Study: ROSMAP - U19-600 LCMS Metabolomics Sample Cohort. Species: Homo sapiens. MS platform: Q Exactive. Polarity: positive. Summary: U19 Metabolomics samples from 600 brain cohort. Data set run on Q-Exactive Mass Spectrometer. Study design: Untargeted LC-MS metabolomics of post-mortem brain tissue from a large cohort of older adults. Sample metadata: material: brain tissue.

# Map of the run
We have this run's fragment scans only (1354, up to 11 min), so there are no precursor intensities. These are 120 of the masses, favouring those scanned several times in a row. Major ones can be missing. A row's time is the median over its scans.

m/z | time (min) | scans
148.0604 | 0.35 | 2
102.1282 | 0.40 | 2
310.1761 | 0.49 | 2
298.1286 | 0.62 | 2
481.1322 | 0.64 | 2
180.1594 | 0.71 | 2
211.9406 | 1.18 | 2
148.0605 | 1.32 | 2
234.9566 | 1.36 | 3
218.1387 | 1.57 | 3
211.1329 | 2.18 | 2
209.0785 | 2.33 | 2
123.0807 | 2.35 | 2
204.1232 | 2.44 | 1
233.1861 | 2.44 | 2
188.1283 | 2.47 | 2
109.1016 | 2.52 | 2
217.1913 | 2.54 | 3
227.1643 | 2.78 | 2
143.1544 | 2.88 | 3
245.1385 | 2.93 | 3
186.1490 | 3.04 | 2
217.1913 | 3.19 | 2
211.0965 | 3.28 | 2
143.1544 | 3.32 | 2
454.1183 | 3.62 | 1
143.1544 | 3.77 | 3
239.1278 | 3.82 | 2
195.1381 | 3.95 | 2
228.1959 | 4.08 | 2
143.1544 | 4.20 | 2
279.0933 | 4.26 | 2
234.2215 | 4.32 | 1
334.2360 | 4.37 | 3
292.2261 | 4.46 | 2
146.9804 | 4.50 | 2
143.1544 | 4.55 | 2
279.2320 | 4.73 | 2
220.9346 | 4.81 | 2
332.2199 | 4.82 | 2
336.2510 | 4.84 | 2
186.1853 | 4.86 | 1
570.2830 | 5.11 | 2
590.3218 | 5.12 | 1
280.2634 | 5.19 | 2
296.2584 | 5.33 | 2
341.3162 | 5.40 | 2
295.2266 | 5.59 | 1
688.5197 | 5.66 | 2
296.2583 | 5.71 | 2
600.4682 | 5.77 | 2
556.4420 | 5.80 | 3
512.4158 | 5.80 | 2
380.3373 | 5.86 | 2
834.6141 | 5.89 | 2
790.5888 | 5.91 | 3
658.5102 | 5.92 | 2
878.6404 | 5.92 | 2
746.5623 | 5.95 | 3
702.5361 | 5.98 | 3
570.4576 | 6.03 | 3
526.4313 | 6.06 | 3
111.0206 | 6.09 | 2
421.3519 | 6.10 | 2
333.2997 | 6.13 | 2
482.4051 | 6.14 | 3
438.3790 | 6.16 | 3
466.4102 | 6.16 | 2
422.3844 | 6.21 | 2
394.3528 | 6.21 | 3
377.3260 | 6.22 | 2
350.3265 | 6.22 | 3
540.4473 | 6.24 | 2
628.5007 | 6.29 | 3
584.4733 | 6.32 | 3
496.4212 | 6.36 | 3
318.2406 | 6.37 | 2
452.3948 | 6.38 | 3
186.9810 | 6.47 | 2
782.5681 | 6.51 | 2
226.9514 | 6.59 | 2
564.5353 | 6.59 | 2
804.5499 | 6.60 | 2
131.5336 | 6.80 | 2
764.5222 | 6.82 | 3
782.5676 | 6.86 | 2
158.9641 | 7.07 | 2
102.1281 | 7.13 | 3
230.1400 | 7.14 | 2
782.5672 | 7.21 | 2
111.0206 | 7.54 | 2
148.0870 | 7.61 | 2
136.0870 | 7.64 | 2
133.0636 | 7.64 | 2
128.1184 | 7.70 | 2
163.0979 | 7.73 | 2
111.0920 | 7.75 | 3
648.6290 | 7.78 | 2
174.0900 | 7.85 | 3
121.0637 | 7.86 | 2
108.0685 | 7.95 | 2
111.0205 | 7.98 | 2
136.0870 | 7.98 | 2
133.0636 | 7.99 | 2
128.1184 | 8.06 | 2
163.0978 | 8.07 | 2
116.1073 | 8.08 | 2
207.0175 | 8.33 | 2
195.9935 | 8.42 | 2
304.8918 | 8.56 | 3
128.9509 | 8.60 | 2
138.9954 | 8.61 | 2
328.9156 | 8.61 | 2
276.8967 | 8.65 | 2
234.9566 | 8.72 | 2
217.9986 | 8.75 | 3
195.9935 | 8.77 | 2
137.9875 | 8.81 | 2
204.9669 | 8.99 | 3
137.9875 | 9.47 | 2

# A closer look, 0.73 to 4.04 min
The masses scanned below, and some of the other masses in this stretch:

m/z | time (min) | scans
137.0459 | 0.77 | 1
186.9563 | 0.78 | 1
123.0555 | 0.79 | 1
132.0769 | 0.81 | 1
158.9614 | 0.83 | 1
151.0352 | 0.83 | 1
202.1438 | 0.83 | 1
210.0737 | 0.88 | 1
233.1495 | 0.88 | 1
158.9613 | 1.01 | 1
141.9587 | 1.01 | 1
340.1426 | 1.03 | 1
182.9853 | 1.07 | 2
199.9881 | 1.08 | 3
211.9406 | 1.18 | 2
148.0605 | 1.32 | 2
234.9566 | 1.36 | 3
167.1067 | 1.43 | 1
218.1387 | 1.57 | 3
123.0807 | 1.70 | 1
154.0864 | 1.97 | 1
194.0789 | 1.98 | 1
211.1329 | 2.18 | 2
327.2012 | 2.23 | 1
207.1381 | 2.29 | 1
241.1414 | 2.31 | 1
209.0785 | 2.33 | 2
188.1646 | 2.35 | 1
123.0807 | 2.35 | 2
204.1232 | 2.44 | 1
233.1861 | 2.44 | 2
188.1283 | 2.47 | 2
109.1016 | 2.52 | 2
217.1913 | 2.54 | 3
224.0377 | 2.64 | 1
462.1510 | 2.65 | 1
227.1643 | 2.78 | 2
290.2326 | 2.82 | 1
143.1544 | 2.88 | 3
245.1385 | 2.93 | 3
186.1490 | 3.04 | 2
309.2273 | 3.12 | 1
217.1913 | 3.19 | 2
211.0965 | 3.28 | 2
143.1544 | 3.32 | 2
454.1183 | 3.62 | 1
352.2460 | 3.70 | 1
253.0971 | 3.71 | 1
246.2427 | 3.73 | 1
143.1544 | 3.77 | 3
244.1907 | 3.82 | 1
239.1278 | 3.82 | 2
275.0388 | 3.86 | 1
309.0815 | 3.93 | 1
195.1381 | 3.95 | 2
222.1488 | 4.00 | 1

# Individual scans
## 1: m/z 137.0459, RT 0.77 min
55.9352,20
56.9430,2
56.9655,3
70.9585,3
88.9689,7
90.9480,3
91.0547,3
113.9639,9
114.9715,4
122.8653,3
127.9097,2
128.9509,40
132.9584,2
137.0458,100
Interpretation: Best ion formula, uncertain: C5H5N4O+. A better scan would help confirm this.

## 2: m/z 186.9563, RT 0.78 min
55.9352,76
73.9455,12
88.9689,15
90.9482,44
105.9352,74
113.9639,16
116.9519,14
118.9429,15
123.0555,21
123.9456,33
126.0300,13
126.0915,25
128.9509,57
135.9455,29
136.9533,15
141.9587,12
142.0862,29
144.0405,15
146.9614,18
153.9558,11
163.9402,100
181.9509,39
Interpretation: Likely inorganic or metal-containing ion. Confidence 0.80.

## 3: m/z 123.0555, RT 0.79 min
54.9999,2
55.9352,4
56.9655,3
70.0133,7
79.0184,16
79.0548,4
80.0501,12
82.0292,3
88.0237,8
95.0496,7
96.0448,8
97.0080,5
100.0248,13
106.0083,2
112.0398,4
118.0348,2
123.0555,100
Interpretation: Likely Nicotinamide, NC(=O)c1cccnc1 (C6H6N2O, [M+H]+).

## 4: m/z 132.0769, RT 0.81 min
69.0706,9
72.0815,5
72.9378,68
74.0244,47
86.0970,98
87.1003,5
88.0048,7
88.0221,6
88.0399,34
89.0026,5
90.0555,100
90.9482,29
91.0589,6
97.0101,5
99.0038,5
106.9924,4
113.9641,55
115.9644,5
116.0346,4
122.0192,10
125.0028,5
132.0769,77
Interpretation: [M+H]+ of C4H9N3O2; best candidate, uncertain: Creatine, CN(CC(=O)O)C(=N)N.

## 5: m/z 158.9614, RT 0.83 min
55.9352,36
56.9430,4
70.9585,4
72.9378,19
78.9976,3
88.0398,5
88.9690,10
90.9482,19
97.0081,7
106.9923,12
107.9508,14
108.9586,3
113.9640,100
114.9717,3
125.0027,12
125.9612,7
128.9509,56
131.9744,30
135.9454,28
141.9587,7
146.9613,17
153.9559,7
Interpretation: Likely salt cluster ion. Confidence 0.80.

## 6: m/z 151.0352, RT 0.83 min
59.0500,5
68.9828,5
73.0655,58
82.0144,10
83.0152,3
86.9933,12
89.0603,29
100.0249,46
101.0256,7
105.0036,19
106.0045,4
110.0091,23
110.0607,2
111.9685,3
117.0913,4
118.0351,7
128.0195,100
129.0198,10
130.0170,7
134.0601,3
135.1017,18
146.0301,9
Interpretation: Likely magnesium adduct ion: MgC5H7N2O2+. Confidence 0.79.

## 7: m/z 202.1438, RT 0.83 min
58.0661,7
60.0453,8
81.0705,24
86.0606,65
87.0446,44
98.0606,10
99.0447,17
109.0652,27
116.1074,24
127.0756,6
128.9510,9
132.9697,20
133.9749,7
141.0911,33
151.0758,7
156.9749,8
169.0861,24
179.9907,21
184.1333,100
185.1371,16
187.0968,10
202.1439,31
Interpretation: C10H20NO3+; most likely C10H19NO3 as [M+H]+. No structure assigned. Confidence 0.88.
Peak assignments: 58.0661 C3H8N+ (loss of C7H12O3); 60.0453 C2H6NO+ (loss of C8H14O2); 81.0705 C6H9+ (loss of C4H11NO3); 86.0606 C4H8NO+ (loss of C6H12O2); 87.0446 C4H7O2+ (loss of C6H13NO); 98.0606 C5H8NO+ (loss of C5H12O2); 99.0447 C5H7O2+ (loss of C5H13NO); 109.0652 C7H9O+; 116.1074 C6H14NO+ (loss of C4H6O2); 127.0756 C7H11O2+ (loss of C3H9NO); 141.0911 C8H13O2+ (loss of C2H7NO); 184.1333 C10H18NO2+ (loss of H2O); 202.1439 C10H20NO3+ precursor

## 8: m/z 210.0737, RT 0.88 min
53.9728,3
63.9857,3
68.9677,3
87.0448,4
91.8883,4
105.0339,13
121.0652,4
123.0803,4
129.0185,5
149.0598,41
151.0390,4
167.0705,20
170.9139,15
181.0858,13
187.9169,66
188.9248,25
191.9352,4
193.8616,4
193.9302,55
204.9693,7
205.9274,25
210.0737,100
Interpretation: The ion is C8H13NNaO4+. This ion alone may not settle the call. Some main peaks are unassigned, so the spectrum may be mixed.

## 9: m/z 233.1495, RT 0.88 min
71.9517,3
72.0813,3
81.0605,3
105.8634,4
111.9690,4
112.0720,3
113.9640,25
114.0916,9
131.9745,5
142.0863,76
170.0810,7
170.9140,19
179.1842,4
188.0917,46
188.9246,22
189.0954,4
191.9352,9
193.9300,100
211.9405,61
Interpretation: Precursor loses C2H7N to 188.0917, C3H9NO2 to 142.0863. Fragments with one fitting formula: 142.0863 C7H12NO2+, 114.0916 C6H12NO+. Formula: undetermined. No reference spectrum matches.

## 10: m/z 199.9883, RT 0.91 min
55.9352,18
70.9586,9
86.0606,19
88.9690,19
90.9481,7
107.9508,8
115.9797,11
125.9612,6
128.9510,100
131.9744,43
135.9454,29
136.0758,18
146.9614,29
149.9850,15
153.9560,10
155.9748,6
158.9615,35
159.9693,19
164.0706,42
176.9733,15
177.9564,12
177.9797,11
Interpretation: Likely inorganic or metal-containing ion. Confidence 0.80.

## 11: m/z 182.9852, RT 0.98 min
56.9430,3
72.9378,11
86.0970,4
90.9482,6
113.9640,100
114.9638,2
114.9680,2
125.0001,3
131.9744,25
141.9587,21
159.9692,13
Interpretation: Likely inorganic or metal-containing ion. Confidence 0.80.

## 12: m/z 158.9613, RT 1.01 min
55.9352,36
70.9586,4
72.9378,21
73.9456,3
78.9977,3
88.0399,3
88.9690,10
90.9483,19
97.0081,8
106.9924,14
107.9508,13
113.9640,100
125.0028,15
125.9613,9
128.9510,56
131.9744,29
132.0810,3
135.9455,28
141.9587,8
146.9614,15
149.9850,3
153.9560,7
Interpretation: Likely salt cluster ion. Confidence 0.80.

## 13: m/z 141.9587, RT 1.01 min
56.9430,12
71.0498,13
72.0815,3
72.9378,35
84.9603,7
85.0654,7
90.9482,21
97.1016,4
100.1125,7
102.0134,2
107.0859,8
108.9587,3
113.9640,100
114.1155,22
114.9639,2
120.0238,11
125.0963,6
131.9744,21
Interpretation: Likely inorganic or metal-containing ion. Confidence 0.80.

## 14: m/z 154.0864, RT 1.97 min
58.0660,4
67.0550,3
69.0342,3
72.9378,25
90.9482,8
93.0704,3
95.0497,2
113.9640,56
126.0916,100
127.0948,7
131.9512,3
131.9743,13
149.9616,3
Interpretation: [M+H-H2O]+ of C8H13NO3; a weak lead is Levetiracetam acid, CCC(C(=O)O)N1CCCC1=O or something close to it. Confidence 0.63.
Chance of each structure for C8H13NO3 [M+H-H2O]+: Levetiracetam acid, CCC(C(=O)O)N1CCCC1=O: 40%; other: 60%
Peak assignments: 126.0916 C7H12NO+ (loss of CO)

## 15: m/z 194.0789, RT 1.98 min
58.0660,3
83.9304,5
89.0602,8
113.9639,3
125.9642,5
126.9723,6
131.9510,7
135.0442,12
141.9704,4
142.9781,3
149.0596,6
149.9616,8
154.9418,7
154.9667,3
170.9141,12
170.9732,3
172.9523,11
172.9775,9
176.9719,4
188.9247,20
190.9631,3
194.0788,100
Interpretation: The ion is C8H13NNaO3+. This ion alone may not settle the call.

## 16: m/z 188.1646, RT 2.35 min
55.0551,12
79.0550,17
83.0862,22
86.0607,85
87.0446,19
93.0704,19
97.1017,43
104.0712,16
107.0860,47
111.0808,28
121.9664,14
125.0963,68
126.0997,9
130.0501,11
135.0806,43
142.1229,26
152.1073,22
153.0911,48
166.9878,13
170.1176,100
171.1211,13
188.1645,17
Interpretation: C10H22NO2+; most likely C10H21NO2 as [M+H]+. No structure assigned. Confidence 0.92.
Peak assignments: 55.0551 C4H7+ (loss of C6H15NO2); 79.0550 C6H7+; 83.0862 C6H11+ (loss of C4H11NO2); 86.0607 C4H8NO+ (loss of C6H14O); 87.0446 C4H7O2+ (loss of C6H15N); 93.0704 C7H9+; 97.1017 C7H13+ (loss of C3H9NO2); 104.0712 C4H10NO2+ (loss of C6H12); 107.0860 C8H11+; 111.0808 C7H11O+; 125.0963 C8H13O+; 142.1229 C8H16NO+ (loss of C2H6O); 188.1645 C10H22NO2+ precursor

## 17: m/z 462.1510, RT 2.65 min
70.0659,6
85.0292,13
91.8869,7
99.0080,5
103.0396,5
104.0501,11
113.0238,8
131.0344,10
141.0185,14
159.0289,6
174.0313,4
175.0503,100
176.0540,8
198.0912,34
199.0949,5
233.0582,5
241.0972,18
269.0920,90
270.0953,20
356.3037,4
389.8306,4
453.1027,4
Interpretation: [M+NH4]+ of C21H20N2O9; probably O=C1NC(=O)C(c2ccccc2)(c2ccc(OC3OC(C(=O)O)C(O)C(O)C3O)cc2)N1 or a near isomer. Confidence 0.71. Likely class: Organooxygen compounds.
Peak assignments: 70.0659 C4H8N+; 85.0292 C4H5O2+; 99.0080 C4H3O3+; 103.0396 C4H7O3+; 104.0501 C7H6N+; 113.0238 C5H5O3+; 131.0344 C5H7O4+; 141.0185 C6H5O4+; 159.0289 C6H7O5+; 175.0503 C9H7N2O2+; 198.0912 C13H12NO+; 241.0972 C14H13N2O2+; 269.0920 C15H13N2O3+ (loss of C6H11NO6)

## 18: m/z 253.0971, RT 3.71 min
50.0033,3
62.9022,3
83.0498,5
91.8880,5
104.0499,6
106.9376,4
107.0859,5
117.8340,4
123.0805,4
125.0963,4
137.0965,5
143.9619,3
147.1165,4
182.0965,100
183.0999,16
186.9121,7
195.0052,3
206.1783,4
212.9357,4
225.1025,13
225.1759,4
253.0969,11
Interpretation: Likely phenytoin, O=C1NC(=O)C(c2ccccc2)(c2ccccc2)N1 (C15H12N2O2, [M+H]+). Confidence 0.70.
Chance of each structure for C15H12N2O2 [M+H]+: phenytoin, O=C1NC(=O)C(c2ccccc2)(c2ccccc2)N1: 70%; 5-imino-4,4-diphenyl-1,3-oxazolidin-2-one, N=C1OC(=O)NC1(c1ccccc1)c1ccccc1: 7%; 5,5-diphenylpyrazolidine-3,4-dione, O=C1NNC(c2ccccc2)(c2ccccc2)C1=O: 6%; 6,6-diphenyl-4H-1,3,4-oxadiazin-5-one, O=C1NN=COC1(c1ccccc1)c1ccccc1: 4%; other: 13%
Peak assignments: 83.0498 C5H7O+ (loss of C10H6N2O); 104.0499 C7H6N+ (loss of C8H7NO2); 182.0965 C13H12N+ (loss of C2HNO2); 225.1025 C14H13N2O+ (loss of CO); 253.0969 C15H13N2O2+ precursor

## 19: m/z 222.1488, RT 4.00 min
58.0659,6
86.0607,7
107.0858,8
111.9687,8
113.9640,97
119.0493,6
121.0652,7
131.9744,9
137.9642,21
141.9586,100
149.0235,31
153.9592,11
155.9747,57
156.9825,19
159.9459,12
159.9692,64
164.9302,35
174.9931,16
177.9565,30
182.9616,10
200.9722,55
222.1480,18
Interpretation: The ion is C13H20NO2+. This ion alone may not settle the call. Some main peaks are unassigned, so the spectrum may be mixed.

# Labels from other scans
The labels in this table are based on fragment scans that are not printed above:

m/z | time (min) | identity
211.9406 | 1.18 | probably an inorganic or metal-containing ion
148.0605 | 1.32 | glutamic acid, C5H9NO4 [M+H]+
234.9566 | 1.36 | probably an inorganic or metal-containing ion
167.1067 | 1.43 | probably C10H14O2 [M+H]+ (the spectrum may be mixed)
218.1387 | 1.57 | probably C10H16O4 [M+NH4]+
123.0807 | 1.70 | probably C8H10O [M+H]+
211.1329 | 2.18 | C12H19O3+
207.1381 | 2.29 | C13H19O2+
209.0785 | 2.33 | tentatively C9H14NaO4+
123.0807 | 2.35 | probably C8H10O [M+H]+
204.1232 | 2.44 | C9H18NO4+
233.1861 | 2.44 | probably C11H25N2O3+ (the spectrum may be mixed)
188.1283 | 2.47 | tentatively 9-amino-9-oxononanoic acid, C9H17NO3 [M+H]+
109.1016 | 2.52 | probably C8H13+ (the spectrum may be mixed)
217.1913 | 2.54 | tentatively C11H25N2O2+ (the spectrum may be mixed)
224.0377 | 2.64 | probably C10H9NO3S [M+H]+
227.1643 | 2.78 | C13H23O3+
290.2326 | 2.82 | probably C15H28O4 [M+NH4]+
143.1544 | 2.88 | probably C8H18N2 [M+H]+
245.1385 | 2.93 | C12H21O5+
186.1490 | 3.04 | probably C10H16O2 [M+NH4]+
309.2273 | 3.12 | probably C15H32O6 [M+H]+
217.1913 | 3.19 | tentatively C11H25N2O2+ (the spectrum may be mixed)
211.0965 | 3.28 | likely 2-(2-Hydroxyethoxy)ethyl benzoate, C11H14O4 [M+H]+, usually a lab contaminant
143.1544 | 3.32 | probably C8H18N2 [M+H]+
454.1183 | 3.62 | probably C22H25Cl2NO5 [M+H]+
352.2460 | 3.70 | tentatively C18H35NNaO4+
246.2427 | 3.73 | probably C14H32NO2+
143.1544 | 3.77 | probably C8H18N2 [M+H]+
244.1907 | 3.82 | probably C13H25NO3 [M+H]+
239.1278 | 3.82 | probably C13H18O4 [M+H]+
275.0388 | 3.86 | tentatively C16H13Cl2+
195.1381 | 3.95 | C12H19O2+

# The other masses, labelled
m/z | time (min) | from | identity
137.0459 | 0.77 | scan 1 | tentatively C5H5N4O+
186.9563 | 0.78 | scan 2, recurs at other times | probably an inorganic or metal-containing ion (perhaps background, or a peak's tail)
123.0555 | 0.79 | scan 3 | likely Nicotinamide, C6H6N2O [M+H]+
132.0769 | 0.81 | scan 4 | tentatively Creatine, C4H9N3O2 [M+H]+
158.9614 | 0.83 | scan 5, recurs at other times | probably a salt cluster ion (perhaps background, or a peak's tail)
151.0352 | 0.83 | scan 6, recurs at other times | probably a magnesium adduct ion (perhaps background, or a peak's tail)
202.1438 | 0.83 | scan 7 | probably C10H19NO3 [M+H]+
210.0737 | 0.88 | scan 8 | probably C8H13NNaO4+ (the spectrum may be mixed)
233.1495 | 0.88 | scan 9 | unknown
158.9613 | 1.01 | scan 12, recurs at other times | probably a salt cluster ion (perhaps background, or a peak's tail)
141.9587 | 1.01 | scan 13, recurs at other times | probably an inorganic or metal-containing ion (perhaps background, or a peak's tail)
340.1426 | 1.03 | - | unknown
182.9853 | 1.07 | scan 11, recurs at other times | probably an inorganic or metal-containing ion (perhaps background, or a peak's tail)
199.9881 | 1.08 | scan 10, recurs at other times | probably an inorganic or metal-containing ion (perhaps background, or a peak's tail)
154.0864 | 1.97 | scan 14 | tentatively Levetiracetam acid or an isomer, C8H13NO3 [M+H-H2O]+
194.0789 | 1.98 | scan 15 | probably C8H13NNaO3+
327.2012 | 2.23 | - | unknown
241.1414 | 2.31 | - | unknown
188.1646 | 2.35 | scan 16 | probably C10H21NO2 [M+H]+
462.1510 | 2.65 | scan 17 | likely O=C1NC(=O)C(c2ccccc2)(c2ccc(OC3OC(C(=O)O)C(O)C(O)C3O)cc2)N1 or an isomer, C21H20N2O9 [M+NH4]+
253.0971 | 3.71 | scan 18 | likely phenytoin, C15H12N2O2 [M+H]+
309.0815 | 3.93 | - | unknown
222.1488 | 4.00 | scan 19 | probably C13H20NO2+ (the spectrum may be mixed)